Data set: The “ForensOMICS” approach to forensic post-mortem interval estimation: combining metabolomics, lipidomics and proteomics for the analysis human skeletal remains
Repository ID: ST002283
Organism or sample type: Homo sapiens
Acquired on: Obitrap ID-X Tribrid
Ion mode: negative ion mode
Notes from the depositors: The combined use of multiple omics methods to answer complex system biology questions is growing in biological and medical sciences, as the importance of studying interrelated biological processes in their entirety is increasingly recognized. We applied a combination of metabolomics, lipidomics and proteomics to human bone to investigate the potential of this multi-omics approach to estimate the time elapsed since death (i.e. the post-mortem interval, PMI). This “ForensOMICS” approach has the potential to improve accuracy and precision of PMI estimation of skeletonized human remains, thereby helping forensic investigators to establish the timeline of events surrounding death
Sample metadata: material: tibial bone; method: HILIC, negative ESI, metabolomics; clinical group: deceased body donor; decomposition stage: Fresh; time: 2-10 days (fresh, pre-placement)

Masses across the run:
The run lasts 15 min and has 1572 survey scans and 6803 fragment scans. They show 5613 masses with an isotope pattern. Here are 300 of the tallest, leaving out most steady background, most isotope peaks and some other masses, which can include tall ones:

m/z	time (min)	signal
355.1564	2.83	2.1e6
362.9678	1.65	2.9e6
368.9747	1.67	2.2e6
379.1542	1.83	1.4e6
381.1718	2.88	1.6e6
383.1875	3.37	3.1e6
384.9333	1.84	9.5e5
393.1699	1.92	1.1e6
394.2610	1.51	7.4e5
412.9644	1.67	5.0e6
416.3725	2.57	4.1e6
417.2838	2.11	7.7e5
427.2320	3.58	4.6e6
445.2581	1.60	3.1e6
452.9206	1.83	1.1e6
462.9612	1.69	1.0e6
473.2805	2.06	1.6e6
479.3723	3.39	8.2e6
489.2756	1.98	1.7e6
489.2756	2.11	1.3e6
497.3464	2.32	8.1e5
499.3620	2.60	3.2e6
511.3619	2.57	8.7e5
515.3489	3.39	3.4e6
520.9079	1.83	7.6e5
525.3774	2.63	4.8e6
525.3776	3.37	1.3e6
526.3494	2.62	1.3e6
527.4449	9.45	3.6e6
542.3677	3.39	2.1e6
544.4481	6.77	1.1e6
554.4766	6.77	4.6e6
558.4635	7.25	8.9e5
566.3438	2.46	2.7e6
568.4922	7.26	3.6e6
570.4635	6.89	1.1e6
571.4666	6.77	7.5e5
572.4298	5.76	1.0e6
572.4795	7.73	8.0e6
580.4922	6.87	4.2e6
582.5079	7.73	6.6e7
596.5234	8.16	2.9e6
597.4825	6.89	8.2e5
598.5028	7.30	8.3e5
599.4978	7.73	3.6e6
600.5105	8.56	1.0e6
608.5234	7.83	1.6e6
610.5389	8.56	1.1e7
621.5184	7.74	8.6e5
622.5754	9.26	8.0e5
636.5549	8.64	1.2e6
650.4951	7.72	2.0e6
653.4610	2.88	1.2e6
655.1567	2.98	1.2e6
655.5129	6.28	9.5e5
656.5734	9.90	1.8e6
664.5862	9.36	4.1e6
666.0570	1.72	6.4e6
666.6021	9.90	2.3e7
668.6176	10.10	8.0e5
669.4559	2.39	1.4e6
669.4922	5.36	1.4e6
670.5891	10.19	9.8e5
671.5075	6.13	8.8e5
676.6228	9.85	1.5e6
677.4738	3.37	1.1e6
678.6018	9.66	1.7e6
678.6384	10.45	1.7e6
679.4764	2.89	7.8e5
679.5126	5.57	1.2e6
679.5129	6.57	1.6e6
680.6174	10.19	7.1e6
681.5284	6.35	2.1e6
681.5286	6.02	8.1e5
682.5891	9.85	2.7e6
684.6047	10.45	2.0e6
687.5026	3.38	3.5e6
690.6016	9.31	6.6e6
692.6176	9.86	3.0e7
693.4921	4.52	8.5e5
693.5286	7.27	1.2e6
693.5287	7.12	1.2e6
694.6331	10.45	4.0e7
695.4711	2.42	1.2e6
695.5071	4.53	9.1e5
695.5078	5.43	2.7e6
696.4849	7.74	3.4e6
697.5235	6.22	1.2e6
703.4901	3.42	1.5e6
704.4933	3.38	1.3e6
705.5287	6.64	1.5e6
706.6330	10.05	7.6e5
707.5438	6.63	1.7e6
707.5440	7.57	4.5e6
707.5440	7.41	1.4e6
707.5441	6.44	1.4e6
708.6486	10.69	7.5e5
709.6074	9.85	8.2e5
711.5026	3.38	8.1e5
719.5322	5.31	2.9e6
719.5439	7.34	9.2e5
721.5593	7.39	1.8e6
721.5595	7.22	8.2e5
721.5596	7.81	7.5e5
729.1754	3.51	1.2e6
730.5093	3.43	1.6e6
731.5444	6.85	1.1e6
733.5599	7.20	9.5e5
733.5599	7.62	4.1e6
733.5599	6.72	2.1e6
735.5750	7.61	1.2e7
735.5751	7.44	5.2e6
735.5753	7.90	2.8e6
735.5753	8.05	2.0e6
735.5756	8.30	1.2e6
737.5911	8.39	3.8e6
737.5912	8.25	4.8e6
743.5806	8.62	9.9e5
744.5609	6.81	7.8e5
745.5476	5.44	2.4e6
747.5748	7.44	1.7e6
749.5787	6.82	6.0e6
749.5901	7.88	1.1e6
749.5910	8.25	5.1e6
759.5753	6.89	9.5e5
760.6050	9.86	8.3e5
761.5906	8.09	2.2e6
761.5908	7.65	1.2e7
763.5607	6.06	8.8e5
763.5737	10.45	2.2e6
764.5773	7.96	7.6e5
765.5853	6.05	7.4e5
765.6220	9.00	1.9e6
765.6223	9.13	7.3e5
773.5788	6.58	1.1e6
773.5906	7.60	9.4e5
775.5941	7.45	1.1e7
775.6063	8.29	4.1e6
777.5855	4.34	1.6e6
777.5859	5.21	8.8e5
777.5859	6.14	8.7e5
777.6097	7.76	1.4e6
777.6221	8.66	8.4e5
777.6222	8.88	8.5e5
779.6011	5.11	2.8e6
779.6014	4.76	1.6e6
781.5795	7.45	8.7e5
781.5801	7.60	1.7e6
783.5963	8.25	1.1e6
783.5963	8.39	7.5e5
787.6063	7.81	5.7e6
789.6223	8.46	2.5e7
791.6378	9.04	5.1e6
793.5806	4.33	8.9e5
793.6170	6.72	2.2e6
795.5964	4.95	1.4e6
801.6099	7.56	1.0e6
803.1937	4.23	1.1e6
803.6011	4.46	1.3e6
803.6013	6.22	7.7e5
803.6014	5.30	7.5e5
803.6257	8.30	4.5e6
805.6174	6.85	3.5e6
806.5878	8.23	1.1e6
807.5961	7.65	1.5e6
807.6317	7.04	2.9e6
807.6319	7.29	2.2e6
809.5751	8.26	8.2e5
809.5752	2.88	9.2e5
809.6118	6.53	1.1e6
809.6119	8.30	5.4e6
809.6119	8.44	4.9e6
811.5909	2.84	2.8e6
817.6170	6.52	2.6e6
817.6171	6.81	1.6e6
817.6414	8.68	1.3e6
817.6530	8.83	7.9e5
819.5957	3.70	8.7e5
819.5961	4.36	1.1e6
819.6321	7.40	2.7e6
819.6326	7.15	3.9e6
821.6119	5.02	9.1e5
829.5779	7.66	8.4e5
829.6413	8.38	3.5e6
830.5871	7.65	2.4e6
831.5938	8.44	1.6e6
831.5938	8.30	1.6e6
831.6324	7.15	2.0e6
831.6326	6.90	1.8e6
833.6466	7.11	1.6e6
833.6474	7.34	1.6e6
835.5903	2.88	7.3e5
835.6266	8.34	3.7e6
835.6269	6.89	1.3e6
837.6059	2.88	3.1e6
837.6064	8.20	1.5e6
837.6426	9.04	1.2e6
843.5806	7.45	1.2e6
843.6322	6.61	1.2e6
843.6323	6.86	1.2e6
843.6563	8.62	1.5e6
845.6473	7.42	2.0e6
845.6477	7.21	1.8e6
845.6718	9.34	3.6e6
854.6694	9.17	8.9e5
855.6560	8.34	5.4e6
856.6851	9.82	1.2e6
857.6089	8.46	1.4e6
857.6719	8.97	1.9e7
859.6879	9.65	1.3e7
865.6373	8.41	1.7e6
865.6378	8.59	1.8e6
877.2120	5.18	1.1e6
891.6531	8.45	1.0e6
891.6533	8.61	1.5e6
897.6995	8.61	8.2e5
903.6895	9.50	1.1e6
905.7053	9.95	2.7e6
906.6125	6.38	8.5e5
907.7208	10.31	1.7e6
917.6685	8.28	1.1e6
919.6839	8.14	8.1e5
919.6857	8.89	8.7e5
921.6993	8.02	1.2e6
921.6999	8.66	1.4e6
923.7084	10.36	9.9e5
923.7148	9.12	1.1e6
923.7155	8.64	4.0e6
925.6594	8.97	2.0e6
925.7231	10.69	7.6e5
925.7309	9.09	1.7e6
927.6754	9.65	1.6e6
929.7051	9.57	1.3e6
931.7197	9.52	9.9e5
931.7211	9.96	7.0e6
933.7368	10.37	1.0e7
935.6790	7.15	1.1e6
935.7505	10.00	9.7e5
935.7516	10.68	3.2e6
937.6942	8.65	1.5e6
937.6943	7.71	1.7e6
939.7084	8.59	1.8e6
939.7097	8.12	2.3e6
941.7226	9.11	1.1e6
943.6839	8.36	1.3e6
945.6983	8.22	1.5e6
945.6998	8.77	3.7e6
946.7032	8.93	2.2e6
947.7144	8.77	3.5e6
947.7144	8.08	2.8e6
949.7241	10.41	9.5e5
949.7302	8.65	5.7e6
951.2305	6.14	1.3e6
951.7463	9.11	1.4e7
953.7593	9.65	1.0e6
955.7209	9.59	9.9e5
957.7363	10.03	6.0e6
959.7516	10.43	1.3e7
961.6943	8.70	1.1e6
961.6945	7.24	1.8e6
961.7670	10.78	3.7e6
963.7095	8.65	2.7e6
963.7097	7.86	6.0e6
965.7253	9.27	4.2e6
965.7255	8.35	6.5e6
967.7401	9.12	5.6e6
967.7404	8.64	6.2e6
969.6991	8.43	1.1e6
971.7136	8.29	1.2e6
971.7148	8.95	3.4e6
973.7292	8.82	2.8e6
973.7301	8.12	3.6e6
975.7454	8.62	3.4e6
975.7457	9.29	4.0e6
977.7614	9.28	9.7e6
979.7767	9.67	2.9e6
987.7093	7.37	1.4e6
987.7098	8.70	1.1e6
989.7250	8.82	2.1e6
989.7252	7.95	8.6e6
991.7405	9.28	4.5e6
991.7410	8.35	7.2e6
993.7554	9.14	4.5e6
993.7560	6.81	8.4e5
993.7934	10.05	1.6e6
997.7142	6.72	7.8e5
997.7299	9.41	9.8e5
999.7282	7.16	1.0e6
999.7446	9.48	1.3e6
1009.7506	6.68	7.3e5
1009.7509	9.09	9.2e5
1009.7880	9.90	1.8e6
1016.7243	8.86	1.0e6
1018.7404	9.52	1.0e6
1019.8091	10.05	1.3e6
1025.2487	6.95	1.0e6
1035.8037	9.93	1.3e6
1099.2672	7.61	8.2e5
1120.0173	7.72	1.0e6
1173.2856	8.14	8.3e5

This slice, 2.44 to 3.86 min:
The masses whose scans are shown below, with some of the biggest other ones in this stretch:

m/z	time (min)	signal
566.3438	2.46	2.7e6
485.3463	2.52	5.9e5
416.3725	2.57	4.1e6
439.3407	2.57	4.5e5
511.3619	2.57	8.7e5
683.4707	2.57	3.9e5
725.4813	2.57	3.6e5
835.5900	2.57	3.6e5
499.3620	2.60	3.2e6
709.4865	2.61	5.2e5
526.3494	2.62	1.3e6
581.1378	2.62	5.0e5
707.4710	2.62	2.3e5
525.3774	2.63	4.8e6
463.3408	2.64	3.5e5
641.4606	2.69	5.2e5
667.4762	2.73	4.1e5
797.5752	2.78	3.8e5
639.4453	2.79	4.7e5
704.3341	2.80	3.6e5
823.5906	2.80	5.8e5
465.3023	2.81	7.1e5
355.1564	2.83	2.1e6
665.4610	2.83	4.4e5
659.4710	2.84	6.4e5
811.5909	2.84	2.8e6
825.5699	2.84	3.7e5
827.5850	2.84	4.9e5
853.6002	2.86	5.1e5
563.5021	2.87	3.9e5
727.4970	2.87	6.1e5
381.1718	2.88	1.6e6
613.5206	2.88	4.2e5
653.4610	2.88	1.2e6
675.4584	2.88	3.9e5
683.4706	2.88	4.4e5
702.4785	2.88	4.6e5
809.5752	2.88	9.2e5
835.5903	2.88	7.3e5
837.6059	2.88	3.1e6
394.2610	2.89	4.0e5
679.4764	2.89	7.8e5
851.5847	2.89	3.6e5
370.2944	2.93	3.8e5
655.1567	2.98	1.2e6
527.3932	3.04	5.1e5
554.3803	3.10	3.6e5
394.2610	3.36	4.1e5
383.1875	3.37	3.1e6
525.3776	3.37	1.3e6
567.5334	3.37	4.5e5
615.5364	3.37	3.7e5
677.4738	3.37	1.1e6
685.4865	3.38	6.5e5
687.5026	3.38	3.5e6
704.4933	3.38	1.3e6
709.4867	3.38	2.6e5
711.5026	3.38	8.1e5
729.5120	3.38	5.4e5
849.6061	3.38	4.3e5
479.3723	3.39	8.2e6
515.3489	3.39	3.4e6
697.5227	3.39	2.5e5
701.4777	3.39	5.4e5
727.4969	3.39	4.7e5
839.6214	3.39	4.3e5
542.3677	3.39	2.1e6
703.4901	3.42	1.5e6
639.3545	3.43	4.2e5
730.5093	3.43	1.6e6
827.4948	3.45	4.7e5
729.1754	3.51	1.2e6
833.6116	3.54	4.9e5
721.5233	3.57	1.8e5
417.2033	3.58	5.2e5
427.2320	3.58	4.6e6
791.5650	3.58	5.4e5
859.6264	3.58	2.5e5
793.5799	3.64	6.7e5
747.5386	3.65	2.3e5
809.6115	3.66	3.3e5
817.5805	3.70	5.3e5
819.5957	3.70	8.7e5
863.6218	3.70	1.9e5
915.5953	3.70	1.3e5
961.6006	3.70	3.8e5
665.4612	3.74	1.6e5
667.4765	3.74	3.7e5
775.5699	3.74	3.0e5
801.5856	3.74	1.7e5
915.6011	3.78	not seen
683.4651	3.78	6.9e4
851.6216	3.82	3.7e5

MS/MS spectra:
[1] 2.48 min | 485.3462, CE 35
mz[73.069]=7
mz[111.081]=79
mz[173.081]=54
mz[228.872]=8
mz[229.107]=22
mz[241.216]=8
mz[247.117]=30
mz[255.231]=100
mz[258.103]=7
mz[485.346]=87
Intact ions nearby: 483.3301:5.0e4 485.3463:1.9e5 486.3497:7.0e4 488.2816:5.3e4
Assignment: The ion is C27H49O7-. Estimated probability 0.99. Class: Glycerolipids.
Peak formulas, by exact mass:
  111.081 C7H11O-
  173.081 C8H13O4-
  229.107 C11H17O5-
  241.216 C15H29O2-
  247.117 C11H19O6-
  255.231 C16H31O2-
  485.346 C27H49O7- precursor

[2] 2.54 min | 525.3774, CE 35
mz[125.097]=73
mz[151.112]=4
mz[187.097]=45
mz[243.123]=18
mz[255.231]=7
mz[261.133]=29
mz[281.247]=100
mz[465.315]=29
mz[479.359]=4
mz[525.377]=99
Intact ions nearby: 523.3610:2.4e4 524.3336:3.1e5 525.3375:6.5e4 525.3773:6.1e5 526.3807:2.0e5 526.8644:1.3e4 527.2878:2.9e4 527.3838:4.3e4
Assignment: The ion is C30H53O7-. Estimated probability 0.96. Class: Glycerolipids.
Peak formulas, by exact mass:
  125.097 C8H13O-
  187.097 C9H15O4-
  243.123 C12H19O5-
  255.231 C16H31O2-
  261.133 C12H21O6-
  281.247 C18H33O2-
  525.377 C30H53O7- precursor

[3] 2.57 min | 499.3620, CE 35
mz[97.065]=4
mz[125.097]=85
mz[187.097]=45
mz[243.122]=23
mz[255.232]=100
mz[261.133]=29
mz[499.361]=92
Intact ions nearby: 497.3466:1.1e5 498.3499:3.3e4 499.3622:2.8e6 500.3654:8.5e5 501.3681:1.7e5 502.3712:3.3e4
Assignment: The ion is C28H51O7-. Estimated probability 1.00. Class: Glycerolipids.
Peak formulas, by exact mass:
  125.097 C8H13O-
  187.097 C9H15O4-
  243.122 C12H19O5-
  255.232 C16H31O2-
  261.133 C12H21O6-
  499.361 C28H51O7- precursor

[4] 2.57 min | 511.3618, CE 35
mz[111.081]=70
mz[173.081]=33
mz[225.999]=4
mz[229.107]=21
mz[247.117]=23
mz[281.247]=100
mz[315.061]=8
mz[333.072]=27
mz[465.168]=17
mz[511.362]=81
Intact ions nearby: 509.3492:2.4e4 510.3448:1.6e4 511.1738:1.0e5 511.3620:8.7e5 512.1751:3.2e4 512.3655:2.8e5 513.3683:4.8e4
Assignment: The ion is C29H51O7-. Estimated probability 1.00. Class: Glycerolipids.
Peak formulas, by exact mass:
  111.081 C7H11O-
  173.081 C8H13O4-
  229.107 C11H17O5-
  247.117 C11H19O6-
  281.247 C18H33O2-
  511.362 C29H51O7- precursor

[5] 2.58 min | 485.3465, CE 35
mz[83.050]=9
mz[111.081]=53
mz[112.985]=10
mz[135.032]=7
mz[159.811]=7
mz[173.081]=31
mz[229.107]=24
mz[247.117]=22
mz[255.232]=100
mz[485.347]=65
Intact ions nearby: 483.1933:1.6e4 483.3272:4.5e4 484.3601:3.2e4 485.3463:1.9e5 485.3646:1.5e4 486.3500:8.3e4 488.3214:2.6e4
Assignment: The ion is C27H49O7-. Estimated probability 0.99. Class: Glycerolipids.
Peak formulas, by exact mass:
  83.050 C5H7O-
  111.081 C7H11O-
  173.081 C8H13O4-
  229.107 C11H17O5-
  247.117 C11H19O6-
  255.232 C16H31O2-
  485.347 C27H49O7- precursor

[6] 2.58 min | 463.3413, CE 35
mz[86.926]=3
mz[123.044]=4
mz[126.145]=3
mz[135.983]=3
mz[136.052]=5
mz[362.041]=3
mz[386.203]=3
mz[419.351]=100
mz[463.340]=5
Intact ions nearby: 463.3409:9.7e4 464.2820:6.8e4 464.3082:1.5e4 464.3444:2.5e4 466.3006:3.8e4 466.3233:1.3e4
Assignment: The ion is C28H47O5-. Estimated probability 0.98. Class: Prenol lipids.
Peak formulas, by exact mass:
  123.044 C7H7O2-
  419.351 C27H47O3- (CO2 lost)
  463.340 C28H47O5- precursor

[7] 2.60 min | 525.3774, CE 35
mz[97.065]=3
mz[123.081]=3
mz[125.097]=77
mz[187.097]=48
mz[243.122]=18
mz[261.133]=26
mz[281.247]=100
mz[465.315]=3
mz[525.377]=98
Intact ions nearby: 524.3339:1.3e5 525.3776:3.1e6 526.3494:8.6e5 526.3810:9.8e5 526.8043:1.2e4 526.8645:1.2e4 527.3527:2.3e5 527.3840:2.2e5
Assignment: The ion is C30H53O7-. Estimated probability 1.00. Class: Glycerolipids.
Peak formulas, by exact mass:
  125.097 C8H13O-
  187.097 C9H15O4-
  243.122 C12H19O5-
  261.133 C12H21O6-
  281.247 C18H33O2-
  525.377 C30H53O7- precursor

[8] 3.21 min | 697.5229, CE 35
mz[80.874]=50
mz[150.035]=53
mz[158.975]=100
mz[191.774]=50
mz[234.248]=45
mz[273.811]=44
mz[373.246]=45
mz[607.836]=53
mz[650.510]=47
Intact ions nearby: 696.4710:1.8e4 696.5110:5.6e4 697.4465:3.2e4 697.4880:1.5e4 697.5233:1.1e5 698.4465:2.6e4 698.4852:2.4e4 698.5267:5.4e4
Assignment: Likely inorganic or metal-containing ion. Estimated probability 0.65.

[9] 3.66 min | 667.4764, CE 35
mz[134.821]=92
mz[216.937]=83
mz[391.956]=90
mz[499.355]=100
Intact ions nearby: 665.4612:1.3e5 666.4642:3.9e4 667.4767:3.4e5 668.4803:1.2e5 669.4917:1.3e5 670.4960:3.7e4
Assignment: Ion formula probably C36H66F3O7-. Another ion of the same compound would help confirm this. Some main peaks are unassigned, so the spectrum may be mixed.

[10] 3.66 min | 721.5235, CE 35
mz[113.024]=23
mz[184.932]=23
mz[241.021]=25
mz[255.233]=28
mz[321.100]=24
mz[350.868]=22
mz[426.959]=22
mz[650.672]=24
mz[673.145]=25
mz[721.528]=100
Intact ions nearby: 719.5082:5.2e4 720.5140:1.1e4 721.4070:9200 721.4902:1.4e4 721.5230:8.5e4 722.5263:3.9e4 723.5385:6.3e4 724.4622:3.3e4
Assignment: Ion formula probably C42H73O9-. This scan alone may not settle the call.

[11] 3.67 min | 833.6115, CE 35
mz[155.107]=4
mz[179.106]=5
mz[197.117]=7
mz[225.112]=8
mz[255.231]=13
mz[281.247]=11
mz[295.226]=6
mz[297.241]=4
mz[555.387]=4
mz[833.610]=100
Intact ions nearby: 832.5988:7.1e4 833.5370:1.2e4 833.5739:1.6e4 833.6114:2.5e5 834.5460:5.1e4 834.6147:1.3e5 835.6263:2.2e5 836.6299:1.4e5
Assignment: Ion formula probably C49H85O10-.
Peak formulas, by exact mass:
  155.107 C9H15O2-
  179.106 C11H15O2-
  197.117 C11H17O3-
  225.112 C12H17O4-
  255.231 C16H31O2-
  281.247 C18H33O2-
  295.226 C18H31O3-
  297.241 C18H33O3-
  555.387 C31H55O8-
  833.610 C49H85O10- precursor

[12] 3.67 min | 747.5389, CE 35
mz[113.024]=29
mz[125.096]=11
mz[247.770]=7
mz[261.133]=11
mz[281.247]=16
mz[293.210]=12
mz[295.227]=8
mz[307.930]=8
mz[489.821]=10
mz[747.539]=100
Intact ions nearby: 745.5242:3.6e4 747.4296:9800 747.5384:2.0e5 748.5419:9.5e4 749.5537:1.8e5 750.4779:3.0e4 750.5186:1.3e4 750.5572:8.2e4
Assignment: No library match. No formula scored well.

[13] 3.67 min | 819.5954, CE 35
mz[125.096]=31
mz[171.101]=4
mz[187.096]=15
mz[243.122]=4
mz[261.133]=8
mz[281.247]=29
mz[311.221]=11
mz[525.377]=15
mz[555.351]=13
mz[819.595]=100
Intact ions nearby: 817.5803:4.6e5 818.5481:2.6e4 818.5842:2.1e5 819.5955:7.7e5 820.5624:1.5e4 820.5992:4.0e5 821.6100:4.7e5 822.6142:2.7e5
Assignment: Ion formula probably C48H83O10-.
Peak formulas, by exact mass:
  125.096 C8H13O-
  171.101 C9H15O3-
  187.096 C9H15O4-
  243.122 C12H19O5-
  261.133 C12H21O6-
  281.247 C18H33O2-
  311.221 C18H31O4-
  525.377 C30H53O7-
  555.351 C30H51O9-
  819.595 C48H83O10- precursor

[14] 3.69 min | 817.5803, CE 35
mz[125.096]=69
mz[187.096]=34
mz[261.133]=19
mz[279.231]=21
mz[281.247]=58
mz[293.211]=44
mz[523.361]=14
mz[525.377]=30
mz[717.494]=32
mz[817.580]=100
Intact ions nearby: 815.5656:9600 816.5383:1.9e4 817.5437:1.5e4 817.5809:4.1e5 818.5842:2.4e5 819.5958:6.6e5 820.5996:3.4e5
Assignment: The ion is C48H81O10-. Estimated probability 0.96.
Peak formulas, by exact mass:
  125.096 C8H13O-
  187.096 C9H15O4-
  261.133 C12H21O6-
  279.231 C18H31O2-
  281.247 C18H33O2-
  293.211 C18H29O3-
  523.361 C30H51O7-
  525.377 C30H53O7-
  717.494 C42H69O9-
  817.580 C48H81O10- precursor

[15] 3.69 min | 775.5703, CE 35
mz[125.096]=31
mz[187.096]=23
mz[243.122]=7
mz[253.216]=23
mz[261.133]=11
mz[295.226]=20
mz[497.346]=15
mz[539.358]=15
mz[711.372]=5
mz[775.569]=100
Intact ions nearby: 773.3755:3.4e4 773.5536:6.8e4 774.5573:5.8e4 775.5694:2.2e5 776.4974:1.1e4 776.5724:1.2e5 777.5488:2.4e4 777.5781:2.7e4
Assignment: Ion formula probably C46H79O9-.
Peak formulas, by exact mass:
  125.096 C8H13O-
  187.096 C9H15O4-
  243.122 C12H19O5-
  253.216 C16H29O2-
  261.133 C12H21O6-
  295.226 C18H31O3-
  497.346 C28H49O7-
  539.358 C30H51O8-
  775.569 C46H79O9- precursor

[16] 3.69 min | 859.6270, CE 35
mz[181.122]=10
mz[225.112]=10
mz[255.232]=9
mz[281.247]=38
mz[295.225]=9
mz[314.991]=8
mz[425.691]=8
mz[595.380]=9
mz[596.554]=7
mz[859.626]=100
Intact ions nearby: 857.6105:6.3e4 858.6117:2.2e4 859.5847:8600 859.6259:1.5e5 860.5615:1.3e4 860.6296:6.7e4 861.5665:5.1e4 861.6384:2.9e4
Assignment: Ion formula probably C51H87O10-.
Peak formulas, by exact mass:
  181.122 C11H17O2-
  225.112 C12H17O4-
  255.232 C16H31O2-
  281.247 C18H33O2-
  295.225 C18H31O3-
  595.380 C33H55O9-
  859.626 C51H87O10- precursor

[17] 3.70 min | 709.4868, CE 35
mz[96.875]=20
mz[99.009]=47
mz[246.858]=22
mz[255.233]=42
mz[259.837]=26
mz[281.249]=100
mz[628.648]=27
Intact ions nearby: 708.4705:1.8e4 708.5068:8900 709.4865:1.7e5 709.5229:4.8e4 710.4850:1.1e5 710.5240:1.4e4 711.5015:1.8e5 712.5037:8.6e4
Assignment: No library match. Candidate ion formulas, none certain: C40H69O10-, score 0.22; C47H65O5-, score 0.10.

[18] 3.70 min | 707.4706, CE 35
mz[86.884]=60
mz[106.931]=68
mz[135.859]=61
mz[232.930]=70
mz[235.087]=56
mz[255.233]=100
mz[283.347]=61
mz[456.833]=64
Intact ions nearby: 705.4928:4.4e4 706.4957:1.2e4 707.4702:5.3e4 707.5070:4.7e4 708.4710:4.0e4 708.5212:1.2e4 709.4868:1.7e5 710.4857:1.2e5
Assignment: Ion formula probably C40H67O10-. This scan alone may not settle the call. Some main peaks are unassigned, so the spectrum may be mixed.

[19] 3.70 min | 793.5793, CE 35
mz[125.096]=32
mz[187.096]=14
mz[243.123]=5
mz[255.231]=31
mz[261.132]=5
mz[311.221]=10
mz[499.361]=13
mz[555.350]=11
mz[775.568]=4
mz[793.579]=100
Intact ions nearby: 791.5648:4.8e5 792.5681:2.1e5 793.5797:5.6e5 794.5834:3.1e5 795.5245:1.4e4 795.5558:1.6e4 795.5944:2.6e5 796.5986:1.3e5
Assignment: Ion formula probably C46H81O10-.
Peak formulas, by exact mass:
  125.096 C8H13O-
  187.096 C9H15O4-
  243.123 C12H19O5-
  255.231 C16H31O2-
  261.132 C12H21O6-
  311.221 C18H31O4-
  499.361 C28H51O7-
  555.350 C30H51O9-
  775.568 C46H79O9- (H2O lost)
  793.579 C46H81O10- precursor

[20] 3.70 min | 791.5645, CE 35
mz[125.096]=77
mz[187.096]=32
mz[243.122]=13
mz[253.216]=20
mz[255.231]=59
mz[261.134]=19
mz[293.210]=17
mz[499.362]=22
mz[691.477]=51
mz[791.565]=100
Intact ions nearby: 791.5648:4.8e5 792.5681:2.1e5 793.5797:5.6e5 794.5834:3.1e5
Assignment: Ion formula probably C46H79O10-.
Peak formulas, by exact mass:
  125.096 C8H13O-
  187.096 C9H15O4-
  243.122 C12H19O5-
  253.216 C16H29O2-
  255.231 C16H31O2-
  261.134 C12H21O6-
  293.210 C18H29O3-
  499.362 C28H51O7-
  691.477 C40H67O9-
  791.565 C46H79O10- precursor

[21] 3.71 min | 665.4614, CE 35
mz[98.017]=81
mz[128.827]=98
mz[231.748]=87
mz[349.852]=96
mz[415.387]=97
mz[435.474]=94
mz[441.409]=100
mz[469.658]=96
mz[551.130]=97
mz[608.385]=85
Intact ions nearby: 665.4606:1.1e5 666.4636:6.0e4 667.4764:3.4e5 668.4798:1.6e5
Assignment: Ion formula probably C36H64F3O7-. Another ion of the same compound would help confirm this. Some main peaks are unassigned, so the spectrum may be mixed.

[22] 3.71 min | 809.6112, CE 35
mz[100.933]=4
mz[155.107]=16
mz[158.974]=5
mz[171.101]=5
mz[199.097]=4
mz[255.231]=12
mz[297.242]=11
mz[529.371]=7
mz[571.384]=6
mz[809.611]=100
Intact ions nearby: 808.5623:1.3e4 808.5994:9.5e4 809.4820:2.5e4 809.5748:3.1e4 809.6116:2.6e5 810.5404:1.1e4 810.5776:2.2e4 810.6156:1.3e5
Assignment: Ion formula probably C47H85O10-. Estimated probability 0.85.
Peak formulas, by exact mass:
  155.107 C9H15O2-
  171.101 C9H15O3-
  199.097 C10H15O4-
  255.231 C16H31O2-
  297.242 C18H33O3-
  529.371 C29H53O8-
  571.384 C31H55O9-
  809.611 C47H85O10- precursor

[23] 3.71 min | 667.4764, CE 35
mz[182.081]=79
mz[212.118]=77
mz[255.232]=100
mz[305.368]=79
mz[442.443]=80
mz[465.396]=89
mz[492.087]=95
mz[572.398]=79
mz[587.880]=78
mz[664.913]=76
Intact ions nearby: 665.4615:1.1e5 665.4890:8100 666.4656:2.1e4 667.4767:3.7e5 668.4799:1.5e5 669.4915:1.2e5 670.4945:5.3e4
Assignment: Ion formula probably C36H66F3O7-. Another ion of the same compound would help confirm this.

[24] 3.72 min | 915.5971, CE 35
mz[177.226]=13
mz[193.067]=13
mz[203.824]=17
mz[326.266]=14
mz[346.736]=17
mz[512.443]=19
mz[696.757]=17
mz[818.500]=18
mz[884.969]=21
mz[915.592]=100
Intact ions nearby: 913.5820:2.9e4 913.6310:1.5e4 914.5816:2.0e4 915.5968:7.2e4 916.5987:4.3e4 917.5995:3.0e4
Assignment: Ion formula probably C56H83O10-. Another ion of the same compound would help confirm this.

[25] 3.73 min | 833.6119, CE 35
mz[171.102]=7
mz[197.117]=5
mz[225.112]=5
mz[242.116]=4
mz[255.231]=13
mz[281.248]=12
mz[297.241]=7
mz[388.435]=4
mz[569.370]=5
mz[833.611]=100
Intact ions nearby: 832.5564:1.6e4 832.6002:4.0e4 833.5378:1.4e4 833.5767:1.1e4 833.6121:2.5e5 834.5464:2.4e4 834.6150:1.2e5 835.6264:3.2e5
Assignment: Ion formula probably C49H85O10-.
Peak formulas, by exact mass:
  171.102 C9H15O3-
  197.117 C11H17O3-
  225.112 C12H17O4-
  255.231 C16H31O2-
  281.248 C18H33O2-
  297.241 C18H33O3-
  569.370 C31H53O9-
  833.611 C49H85O10- precursor

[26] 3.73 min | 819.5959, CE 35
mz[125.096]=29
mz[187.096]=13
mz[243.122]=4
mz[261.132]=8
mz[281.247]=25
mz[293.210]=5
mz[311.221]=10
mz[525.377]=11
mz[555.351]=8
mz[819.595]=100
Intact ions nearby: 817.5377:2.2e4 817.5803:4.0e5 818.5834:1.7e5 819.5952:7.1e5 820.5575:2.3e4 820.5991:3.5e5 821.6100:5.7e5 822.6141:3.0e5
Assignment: Ion formula probably C48H83O10-.
Peak formulas, by exact mass:
  125.096 C8H13O-
  187.096 C9H15O4-
  243.122 C12H19O5-
  261.132 C12H21O6-
  281.247 C18H33O2-
  293.210 C18H29O3-
  311.221 C18H31O4-
  525.377 C30H53O7-
  555.351 C30H51O9-
  819.595 C48H83O10- precursor

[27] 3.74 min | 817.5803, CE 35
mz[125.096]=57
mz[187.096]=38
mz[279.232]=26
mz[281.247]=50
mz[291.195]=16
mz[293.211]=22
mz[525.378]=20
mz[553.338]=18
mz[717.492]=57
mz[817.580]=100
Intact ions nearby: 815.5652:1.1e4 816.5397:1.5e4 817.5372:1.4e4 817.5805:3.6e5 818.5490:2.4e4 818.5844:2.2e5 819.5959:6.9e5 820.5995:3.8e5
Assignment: Ion formula probably C48H81O10-.
Peak formulas, by exact mass:
  125.096 C8H13O-
  187.096 C9H15O4-
  279.232 C18H31O2-
  281.247 C18H33O2-
  291.195 C18H27O3-
  293.211 C18H29O3-
  525.378 C30H53O7-
  553.338 C30H49O9-
  717.492 C42H69O9-
  817.580 C48H81O10- precursor

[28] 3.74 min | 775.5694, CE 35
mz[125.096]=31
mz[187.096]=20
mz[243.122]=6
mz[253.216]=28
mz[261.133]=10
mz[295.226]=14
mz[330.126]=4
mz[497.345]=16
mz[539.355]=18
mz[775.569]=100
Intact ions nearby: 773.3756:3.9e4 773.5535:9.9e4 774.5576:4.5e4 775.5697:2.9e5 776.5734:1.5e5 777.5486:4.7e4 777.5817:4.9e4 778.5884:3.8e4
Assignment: Ion formula probably C46H79O9-.
Peak formulas, by exact mass:
  125.096 C8H13O-
  187.096 C9H15O4-
  243.122 C12H19O5-
  253.216 C16H29O2-
  261.133 C12H21O6-
  295.226 C18H31O3-
  497.345 C28H49O7-
  539.355 C30H51O8-
  775.569 C46H79O9- precursor

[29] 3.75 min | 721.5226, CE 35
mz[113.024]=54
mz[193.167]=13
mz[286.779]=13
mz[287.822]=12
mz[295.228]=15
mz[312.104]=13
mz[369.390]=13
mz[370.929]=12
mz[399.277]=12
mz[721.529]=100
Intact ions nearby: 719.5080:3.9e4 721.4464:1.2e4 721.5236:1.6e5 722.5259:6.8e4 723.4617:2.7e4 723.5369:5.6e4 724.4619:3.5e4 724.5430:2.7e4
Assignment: Ion formula probably C42H73O9-. This scan alone may not settle the call.

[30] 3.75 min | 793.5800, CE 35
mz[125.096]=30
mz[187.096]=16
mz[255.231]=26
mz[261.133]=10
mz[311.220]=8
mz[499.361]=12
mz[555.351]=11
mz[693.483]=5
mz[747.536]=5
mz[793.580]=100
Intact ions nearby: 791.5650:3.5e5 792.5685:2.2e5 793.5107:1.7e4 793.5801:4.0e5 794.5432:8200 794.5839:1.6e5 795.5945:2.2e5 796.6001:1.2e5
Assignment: Ion formula probably C46H81O10-.
Peak formulas, by exact mass:
  125.096 C8H13O-
  187.096 C9H15O4-
  255.231 C16H31O2-
  261.133 C12H21O6-
  311.220 C18H31O4-
  499.361 C28H51O7-
  555.351 C30H51O9-
  747.536 C44H75O9- (C2H6O lost)
  793.580 C46H81O10- precursor

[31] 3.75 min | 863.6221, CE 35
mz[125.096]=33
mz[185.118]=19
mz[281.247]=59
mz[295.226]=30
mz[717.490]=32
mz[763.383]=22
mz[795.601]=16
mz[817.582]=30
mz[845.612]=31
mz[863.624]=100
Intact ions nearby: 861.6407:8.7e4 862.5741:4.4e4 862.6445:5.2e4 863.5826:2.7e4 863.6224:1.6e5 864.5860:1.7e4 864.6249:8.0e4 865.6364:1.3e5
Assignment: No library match. No formula scored well. Precursor loses H2O to 845.612, C2H6O to 817.582.

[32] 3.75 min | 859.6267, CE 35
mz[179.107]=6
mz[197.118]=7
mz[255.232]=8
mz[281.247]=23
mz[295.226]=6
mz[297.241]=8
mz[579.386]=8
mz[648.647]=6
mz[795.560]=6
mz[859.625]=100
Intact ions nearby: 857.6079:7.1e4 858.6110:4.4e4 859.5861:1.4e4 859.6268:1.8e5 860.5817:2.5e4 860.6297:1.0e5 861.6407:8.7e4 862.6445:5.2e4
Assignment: Ion formula probably C51H87O10-.
Peak formulas, by exact mass:
  179.107 C11H15O2-
  197.118 C11H17O3-
  255.232 C16H31O2-
  281.247 C18H33O2-
  295.226 C18H31O3-
  297.241 C18H33O3-
  579.386 C33H55O8-
  859.625 C51H87O10- precursor

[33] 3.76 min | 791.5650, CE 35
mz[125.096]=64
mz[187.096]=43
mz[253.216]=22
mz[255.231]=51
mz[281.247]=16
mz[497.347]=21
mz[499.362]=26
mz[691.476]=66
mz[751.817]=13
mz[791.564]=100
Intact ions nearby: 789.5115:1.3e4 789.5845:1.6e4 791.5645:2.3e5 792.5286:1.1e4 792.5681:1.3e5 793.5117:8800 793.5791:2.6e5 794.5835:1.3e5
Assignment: Ion formula probably C46H79O10-.
Peak formulas, by exact mass:
  125.096 C8H13O-
  187.096 C9H15O4-
  253.216 C16H29O2-
  255.231 C16H31O2-
  281.247 C18H33O2-
  497.347 C28H49O7-
  499.362 C28H51O7-
  691.476 C40H67O9-
  791.564 C46H79O10- precursor

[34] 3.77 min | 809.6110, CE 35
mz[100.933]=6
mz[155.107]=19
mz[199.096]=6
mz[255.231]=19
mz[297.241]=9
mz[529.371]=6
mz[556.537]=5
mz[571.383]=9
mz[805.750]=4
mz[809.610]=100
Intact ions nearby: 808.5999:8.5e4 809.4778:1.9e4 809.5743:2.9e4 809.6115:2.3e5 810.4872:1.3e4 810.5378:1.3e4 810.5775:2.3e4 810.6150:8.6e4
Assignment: Ion formula probably C47H85O10-. Estimated probability 0.85.
Peak formulas, by exact mass:
  155.107 C9H15O2-
  199.096 C10H15O4-
  255.231 C16H31O2-
  297.241 C18H33O3-
  529.371 C29H53O8-
  571.383 C31H55O9-
  809.610 C47H85O10- precursor

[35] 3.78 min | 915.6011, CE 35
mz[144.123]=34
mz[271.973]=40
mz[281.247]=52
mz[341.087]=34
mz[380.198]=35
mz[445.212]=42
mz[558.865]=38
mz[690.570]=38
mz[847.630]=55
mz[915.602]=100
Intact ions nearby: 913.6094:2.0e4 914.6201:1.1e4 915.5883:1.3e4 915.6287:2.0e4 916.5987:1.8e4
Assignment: Ion formula probably C56H83O10-. Another ion of the same compound would help confirm this.

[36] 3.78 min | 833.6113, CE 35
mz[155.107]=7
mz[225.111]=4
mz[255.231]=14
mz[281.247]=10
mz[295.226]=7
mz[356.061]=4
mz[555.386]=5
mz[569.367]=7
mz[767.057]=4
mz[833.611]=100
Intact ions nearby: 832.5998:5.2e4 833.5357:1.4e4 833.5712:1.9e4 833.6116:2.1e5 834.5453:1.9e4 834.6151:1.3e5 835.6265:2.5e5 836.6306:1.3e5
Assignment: Ion formula probably C49H85O10-.
Peak formulas, by exact mass:
  155.107 C9H15O2-
  225.111 C12H17O4-
  255.231 C16H31O2-
  281.247 C18H33O2-
  295.226 C18H31O3-
  555.386 C31H55O8-
  569.367 C31H53O9-
  833.611 C49H85O10- precursor

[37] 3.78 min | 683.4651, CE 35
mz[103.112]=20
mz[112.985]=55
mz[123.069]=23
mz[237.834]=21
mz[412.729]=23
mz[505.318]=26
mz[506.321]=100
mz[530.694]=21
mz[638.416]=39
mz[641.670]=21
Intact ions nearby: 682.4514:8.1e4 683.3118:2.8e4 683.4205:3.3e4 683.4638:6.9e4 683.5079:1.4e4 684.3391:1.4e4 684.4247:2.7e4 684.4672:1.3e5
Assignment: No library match. No formula scored well. The spectrum may be mixed.

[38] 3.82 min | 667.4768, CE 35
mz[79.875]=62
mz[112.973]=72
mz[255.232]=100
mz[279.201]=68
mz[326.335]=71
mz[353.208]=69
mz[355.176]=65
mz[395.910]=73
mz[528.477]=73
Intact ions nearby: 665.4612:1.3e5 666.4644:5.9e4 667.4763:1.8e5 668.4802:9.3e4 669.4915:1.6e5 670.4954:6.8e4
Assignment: Ion formula probably C36H66F3O7-. Another ion of the same compound would help confirm this.

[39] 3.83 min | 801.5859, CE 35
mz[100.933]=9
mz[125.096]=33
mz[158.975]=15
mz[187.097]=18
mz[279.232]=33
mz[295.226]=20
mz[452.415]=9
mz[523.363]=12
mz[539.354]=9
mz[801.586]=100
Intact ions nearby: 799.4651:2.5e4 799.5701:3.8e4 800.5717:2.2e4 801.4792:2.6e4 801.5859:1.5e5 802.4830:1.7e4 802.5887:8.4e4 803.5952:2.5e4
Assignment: Ion formula probably C48H81O9-.
Peak formulas, by exact mass:
  125.096 C8H13O-
  187.097 C9H15O4-
  279.232 C18H31O2-
  295.226 C18H31O3-
  523.363 C30H51O7-
  539.354 C30H51O8-
  801.586 C48H81O9- precursor

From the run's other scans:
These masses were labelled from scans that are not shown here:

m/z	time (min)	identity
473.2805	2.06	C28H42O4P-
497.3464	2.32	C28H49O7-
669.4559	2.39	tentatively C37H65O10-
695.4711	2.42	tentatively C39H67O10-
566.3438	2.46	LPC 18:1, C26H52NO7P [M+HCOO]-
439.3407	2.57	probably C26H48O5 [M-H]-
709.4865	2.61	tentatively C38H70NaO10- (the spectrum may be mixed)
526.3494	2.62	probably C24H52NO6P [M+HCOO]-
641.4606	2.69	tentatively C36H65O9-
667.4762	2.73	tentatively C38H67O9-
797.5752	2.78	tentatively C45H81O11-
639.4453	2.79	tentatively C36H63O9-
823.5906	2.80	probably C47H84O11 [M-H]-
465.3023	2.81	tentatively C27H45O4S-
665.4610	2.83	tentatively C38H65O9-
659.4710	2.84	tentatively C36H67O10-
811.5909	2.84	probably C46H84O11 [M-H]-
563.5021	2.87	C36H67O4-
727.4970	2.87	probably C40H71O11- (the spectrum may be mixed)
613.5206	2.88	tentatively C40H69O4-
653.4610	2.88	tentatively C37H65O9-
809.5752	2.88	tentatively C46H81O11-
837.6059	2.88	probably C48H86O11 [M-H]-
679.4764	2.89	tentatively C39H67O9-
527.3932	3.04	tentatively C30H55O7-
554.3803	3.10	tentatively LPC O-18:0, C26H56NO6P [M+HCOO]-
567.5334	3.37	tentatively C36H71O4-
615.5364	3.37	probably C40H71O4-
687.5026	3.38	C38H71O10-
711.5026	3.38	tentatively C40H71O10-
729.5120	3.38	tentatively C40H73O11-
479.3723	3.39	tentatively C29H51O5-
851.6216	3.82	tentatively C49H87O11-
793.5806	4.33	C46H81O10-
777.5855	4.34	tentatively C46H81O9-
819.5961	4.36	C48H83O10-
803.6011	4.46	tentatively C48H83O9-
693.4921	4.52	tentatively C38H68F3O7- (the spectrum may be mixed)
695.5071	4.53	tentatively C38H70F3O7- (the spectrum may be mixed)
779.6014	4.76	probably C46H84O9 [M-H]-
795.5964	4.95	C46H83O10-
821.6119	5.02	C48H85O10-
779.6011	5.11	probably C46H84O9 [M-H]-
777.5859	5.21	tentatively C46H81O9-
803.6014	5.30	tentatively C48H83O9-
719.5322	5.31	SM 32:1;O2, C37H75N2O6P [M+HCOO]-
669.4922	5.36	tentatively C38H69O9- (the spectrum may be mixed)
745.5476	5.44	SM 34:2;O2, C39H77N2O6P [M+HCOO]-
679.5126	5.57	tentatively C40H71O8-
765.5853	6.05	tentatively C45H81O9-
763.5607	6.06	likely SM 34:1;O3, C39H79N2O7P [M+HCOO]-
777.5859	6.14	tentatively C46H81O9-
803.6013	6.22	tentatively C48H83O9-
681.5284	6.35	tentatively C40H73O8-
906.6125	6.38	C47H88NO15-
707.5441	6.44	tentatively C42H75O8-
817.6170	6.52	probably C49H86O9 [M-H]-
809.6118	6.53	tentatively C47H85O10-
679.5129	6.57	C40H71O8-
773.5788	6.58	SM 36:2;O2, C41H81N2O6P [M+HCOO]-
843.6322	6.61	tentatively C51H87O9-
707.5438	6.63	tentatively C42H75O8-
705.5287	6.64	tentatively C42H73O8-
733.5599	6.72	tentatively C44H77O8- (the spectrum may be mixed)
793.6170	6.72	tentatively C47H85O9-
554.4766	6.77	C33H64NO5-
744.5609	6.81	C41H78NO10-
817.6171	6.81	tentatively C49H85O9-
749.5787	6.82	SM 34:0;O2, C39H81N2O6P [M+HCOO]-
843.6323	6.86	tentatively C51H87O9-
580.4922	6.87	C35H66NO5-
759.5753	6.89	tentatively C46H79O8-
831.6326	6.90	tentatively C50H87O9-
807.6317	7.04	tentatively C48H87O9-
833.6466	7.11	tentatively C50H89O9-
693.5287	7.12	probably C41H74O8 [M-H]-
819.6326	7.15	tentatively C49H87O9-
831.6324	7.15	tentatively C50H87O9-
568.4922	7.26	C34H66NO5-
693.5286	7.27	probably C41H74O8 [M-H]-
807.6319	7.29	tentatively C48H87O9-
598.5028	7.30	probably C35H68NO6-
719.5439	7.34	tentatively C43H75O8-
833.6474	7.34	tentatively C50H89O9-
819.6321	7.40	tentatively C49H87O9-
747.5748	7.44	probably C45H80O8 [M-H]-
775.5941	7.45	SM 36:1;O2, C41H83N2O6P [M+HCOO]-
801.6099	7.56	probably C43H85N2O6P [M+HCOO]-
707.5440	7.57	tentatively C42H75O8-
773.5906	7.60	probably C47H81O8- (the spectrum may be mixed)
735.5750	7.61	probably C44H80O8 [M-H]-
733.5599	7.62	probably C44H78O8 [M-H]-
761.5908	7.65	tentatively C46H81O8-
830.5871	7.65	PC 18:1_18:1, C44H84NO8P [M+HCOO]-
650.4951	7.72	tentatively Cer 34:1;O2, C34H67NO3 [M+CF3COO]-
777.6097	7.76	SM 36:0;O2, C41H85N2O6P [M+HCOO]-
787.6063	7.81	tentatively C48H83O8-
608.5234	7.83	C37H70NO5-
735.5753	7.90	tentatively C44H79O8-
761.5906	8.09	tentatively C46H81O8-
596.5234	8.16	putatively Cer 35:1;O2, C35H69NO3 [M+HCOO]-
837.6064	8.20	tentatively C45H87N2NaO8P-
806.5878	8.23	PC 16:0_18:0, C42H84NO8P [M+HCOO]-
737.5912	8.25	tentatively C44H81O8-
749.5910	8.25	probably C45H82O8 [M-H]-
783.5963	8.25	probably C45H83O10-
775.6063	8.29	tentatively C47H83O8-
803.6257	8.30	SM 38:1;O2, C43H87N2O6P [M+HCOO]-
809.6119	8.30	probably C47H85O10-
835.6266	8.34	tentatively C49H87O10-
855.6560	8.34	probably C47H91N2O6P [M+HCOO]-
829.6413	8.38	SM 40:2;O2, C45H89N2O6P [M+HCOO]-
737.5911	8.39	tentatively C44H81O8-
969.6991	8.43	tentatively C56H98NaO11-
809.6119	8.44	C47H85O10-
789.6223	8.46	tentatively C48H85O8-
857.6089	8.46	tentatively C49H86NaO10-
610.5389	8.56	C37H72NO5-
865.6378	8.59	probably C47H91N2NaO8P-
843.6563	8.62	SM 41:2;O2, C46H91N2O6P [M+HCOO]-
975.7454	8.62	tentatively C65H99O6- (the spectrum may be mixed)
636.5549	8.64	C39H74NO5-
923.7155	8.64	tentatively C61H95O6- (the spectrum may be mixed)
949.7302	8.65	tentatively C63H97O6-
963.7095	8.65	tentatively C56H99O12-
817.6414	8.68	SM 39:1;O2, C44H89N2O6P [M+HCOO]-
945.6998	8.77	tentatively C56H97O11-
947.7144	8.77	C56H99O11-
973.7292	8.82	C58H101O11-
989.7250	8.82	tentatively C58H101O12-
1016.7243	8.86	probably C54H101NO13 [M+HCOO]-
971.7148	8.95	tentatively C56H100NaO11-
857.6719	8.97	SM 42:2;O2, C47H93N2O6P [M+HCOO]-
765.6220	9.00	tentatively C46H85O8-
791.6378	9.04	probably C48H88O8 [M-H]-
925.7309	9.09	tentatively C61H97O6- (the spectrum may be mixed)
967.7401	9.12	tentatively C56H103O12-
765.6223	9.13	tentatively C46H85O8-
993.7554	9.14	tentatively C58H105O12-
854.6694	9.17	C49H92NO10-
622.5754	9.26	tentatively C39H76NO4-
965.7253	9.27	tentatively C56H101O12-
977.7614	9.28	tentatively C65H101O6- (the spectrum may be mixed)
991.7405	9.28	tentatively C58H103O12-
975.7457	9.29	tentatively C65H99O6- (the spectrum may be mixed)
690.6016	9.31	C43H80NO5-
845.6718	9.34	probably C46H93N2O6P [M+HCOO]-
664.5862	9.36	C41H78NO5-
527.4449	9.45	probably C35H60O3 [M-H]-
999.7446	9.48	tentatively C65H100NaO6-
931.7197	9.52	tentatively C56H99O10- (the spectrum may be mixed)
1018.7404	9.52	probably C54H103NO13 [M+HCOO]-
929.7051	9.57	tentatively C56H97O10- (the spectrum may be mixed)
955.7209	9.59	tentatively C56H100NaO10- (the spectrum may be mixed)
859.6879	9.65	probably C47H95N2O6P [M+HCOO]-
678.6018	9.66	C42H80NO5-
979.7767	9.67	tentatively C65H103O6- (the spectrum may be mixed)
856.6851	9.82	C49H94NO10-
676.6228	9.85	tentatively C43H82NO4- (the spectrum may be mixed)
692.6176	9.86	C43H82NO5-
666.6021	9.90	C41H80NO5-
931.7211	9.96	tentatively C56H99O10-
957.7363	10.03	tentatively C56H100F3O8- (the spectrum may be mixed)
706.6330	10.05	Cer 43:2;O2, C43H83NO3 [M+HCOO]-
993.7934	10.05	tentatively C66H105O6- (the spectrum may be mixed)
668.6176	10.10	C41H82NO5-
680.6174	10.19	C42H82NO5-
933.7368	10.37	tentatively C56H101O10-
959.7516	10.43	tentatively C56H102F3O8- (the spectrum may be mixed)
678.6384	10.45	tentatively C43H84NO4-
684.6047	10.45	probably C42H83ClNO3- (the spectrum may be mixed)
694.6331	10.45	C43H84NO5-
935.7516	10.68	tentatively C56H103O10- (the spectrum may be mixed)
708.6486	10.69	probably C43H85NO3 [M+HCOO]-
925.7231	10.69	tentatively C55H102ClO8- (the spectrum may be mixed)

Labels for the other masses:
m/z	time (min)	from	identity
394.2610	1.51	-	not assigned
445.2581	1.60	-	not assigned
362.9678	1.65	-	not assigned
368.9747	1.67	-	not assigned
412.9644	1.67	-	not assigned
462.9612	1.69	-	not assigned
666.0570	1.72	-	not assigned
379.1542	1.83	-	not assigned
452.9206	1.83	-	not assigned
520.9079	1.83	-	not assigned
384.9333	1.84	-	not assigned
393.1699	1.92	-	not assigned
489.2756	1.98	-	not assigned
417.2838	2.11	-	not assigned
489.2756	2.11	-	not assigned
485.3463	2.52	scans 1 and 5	C27H49O7-
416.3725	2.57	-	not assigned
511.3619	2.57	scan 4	C29H51O7-
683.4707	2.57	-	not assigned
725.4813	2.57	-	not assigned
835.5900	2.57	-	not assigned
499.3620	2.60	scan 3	C28H51O7-
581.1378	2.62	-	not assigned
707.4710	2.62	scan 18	tentatively C40H67O10- (the spectrum may be mixed)
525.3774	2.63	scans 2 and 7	C30H53O7-
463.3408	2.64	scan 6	C28H47O5-
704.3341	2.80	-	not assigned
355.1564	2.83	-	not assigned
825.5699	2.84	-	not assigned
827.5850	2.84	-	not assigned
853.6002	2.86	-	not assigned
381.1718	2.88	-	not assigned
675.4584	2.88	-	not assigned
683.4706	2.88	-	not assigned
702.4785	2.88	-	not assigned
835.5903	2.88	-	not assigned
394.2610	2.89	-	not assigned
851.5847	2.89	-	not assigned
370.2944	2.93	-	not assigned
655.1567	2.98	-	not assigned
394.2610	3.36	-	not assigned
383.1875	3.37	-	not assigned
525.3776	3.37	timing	probably [M+HCOO]- of the molecule that gives 479.3723 (tentatively C29H52O5)
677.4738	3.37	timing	probably [M+Cl]- of the molecule that gives 687.5026 (C37H70O8)
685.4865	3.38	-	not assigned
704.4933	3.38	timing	probably [M+NO3]- of the molecule that gives 687.5026 (C37H70O8)
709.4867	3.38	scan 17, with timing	probably [M-H+HCOONa]- of the molecule that gives 687.5026 (C37H70O8)
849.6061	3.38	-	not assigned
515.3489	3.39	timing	probably [M+Cl]- of the molecule that gives 479.3723 (tentatively C29H52O5)
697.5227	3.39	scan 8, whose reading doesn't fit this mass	not assigned
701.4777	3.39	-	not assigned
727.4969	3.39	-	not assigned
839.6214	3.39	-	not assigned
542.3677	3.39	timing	probably [M+NO3]- of the molecule that gives 479.3723 (tentatively C29H52O5)
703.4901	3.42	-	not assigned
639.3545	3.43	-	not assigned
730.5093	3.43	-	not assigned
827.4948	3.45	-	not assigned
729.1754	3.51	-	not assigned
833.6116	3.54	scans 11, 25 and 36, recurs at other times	tentatively C49H85O10- (perhaps background, or a peak's tail)
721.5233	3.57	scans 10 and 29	tentatively C42H73O9-
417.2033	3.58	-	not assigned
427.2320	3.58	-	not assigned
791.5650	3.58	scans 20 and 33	tentatively C46H79O10-
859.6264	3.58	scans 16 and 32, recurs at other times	tentatively C51H87O10- (perhaps background, or a peak's tail)
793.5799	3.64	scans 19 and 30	tentatively C46H81O10-
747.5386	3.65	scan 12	not assigned
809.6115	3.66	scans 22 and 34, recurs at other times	tentatively C47H85O10- (perhaps background, or a peak's tail)
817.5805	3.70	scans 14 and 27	C48H81O10-
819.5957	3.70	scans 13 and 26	tentatively C48H83O10-
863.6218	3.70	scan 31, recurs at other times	not assigned (perhaps background, or a peak's tail)
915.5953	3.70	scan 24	tentatively C56H83O10-
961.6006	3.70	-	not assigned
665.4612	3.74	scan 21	tentatively C36H64F3O7- (the spectrum may be mixed)
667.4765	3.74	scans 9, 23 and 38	tentatively C36H66F3O7- (the spectrum may be mixed)
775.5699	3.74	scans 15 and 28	tentatively C46H79O9-
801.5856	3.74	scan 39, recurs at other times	tentatively C48H81O9- (perhaps background, or a peak's tail)
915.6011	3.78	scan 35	tentatively C56H83O10- (not in the survey scan, so doubtful)
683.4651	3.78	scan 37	not assigned
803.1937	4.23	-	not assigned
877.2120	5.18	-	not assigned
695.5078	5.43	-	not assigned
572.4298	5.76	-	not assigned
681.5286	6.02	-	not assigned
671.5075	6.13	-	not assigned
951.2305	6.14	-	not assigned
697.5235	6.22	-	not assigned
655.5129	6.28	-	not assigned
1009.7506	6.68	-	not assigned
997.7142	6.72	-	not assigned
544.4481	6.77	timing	probably [M+Cl]- of the molecule that gives 554.4766 (C32H63NO3)
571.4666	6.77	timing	probably [M+NO3]- of the molecule that gives 554.4766 (C32H63NO3)
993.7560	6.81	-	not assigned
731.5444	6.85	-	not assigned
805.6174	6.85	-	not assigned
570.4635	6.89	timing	probably [M+Cl]- of the molecule that gives 580.4922 (C34H65NO3)
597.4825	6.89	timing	probably [M+NO3]- of the molecule that gives 580.4922 (C34H65NO3)
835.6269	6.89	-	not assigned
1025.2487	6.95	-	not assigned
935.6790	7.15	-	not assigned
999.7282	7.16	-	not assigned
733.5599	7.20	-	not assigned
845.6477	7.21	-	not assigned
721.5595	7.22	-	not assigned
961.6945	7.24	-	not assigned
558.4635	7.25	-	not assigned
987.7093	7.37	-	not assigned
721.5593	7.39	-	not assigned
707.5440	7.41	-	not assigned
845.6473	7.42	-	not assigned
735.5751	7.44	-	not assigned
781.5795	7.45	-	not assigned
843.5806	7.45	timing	probably [M+HCOO+HCOONa]- of the molecule that gives 775.5941 (SM 36:1;O2)
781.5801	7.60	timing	probably [M+HCOO]- of the molecule that gives 735.5750 (C44H80O8)
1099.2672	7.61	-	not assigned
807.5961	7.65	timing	probably [M+HCOO]- of the molecule that gives 761.5908 (tentatively C46H82O8)
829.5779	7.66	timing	probably [M-H+HCOONa]- of the molecule that gives 761.5908 (tentatively C46H82O8)
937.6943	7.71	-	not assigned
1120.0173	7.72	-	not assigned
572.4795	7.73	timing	probably [M+Cl]- of the molecule that gives 650.4951 (tentatively Cer 34:1;O2)
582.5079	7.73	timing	probably [M+HCOO]- of the molecule that gives 650.4951 (tentatively Cer 34:1;O2)
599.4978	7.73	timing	probably [M+NO3]- of the molecule that gives 650.4951 (tentatively Cer 34:1;O2)
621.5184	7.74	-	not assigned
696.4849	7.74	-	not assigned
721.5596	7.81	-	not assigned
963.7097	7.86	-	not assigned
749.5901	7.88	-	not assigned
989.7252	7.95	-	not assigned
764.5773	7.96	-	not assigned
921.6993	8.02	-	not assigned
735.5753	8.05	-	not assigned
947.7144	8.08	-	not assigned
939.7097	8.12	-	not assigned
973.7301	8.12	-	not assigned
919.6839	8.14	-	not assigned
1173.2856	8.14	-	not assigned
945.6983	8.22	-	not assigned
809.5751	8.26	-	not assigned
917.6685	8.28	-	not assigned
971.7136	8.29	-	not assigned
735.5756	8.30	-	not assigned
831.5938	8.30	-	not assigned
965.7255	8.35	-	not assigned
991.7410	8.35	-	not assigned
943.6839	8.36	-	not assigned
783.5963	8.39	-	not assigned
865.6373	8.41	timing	probably [M-H+CH3COONa]- of the molecule that gives 829.6413 (SM 40:2;O2)
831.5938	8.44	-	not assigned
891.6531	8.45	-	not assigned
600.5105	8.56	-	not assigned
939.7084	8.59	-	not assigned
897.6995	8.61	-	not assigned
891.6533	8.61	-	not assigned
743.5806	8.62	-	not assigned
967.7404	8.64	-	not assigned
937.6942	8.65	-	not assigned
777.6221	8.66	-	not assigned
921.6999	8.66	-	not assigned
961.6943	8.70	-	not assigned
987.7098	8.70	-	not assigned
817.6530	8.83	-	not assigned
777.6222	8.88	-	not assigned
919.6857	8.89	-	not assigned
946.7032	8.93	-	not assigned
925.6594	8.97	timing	probably [M+HCOO+HCOONa]- of the molecule that gives 857.6719 (SM 42:2;O2)
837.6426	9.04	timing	probably [M+HCOO]- of the molecule that gives 791.6378 (C48H88O8)
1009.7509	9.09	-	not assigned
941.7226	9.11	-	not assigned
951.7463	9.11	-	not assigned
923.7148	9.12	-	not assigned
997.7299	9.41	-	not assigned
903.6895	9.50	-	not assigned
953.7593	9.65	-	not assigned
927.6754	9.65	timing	probably [M+HCOO+HCOONa]- of the molecule that gives 859.6879 (C47H95N2O6P)
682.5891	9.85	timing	probably [M+Cl]- of the molecule that gives 692.6176 (C42H81NO3)
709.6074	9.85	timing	probably [M+NO3]- of the molecule that gives 692.6176 (C42H81NO3)
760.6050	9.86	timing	probably [M+HCOO+HCOONa]- of the molecule that gives 692.6176 (C42H81NO3)
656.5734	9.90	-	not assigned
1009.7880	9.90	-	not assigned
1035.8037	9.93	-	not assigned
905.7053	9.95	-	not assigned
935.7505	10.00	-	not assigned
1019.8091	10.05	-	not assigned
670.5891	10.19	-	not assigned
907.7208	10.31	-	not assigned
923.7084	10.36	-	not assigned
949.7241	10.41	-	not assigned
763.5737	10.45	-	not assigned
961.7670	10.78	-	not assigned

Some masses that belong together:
- At 3.38 min, 4 masses probably come from one molecule, C37H70O8: 687.5026 [M+HCOO]-, 677.4738 [M+Cl]-, 704.4933 [M+NO3]- and 709.4867 [M-H+HCOONa]-.
- At 3.39 min, 4 masses probably come from one molecule, C29H52O5: 479.3723 [M-H]-, 525.3776 [M+HCOO]-, 515.3489 [M+Cl]- and 542.3677 [M+NO3]-.
- At 6.77 min, 3 masses probably come from one molecule, C32H63NO3: 554.4766 [M+HCOO]-, 544.4481 [M+Cl]- and 571.4666 [M+NO3]-.
- At 6.87 min, 3 masses probably come from one molecule, C34H65NO3: 580.4922 [M+HCOO]-, 570.4635 [M+Cl]- and 597.4825 [M+NO3]-.
- At 7.45 min, 2 masses probably come from one molecule, SM 36:1;O2 (C41H83N2O6P): 775.5941 [M+HCOO]- and 843.5806 [M+HCOO+HCOONa]-.
- At 7.61 min, 2 masses probably come from one molecule, C44H80O8: 735.5750 [M-H]- and 781.5801 [M+HCOO]-.
- At 7.65 min, 3 masses probably come from one molecule, C46H82O8: 761.5908 [M-H]-, 807.5961 [M+HCOO]- and 829.5779 [M-H+HCOONa]-.
- At 7.72 min, 4 masses probably come from one molecule, tentatively Cer 34:1;O2 (C34H67NO3): 650.4951 [M+CF3COO]-, 582.5079 [M+HCOO]-, 572.4795 [M+Cl]- and 599.4978 [M+NO3]-.
- At 8.38 min, 2 masses probably come from one molecule, SM 40:2;O2 (C45H89N2O6P): 829.6413 [M+HCOO]- and 865.6373 [M-H+CH3COONa]-.
- At 8.97 min, 2 masses probably come from one molecule, SM 42:2;O2 (C47H93N2O6P): 857.6719 [M+HCOO]- and 925.6594 [M+HCOO+HCOONa]-.
- At 9.04 min, 2 masses probably come from one molecule, C48H88O8: 791.6378 [M-H]- and 837.6426 [M+HCOO]-.
- At 9.65 min, 2 masses probably come from one molecule, C47H95N2O6P: 859.6879 [M+HCOO]- and 927.6754 [M+HCOO+HCOONa]-.
- At 9.86 min, 4 masses probably come from one molecule, C42H81NO3: 692.6176 [M+HCOO]-, 682.5891 [M+Cl]-, 709.6074 [M+NO3]- and 760.6050 [M+HCOO+HCOONa]-.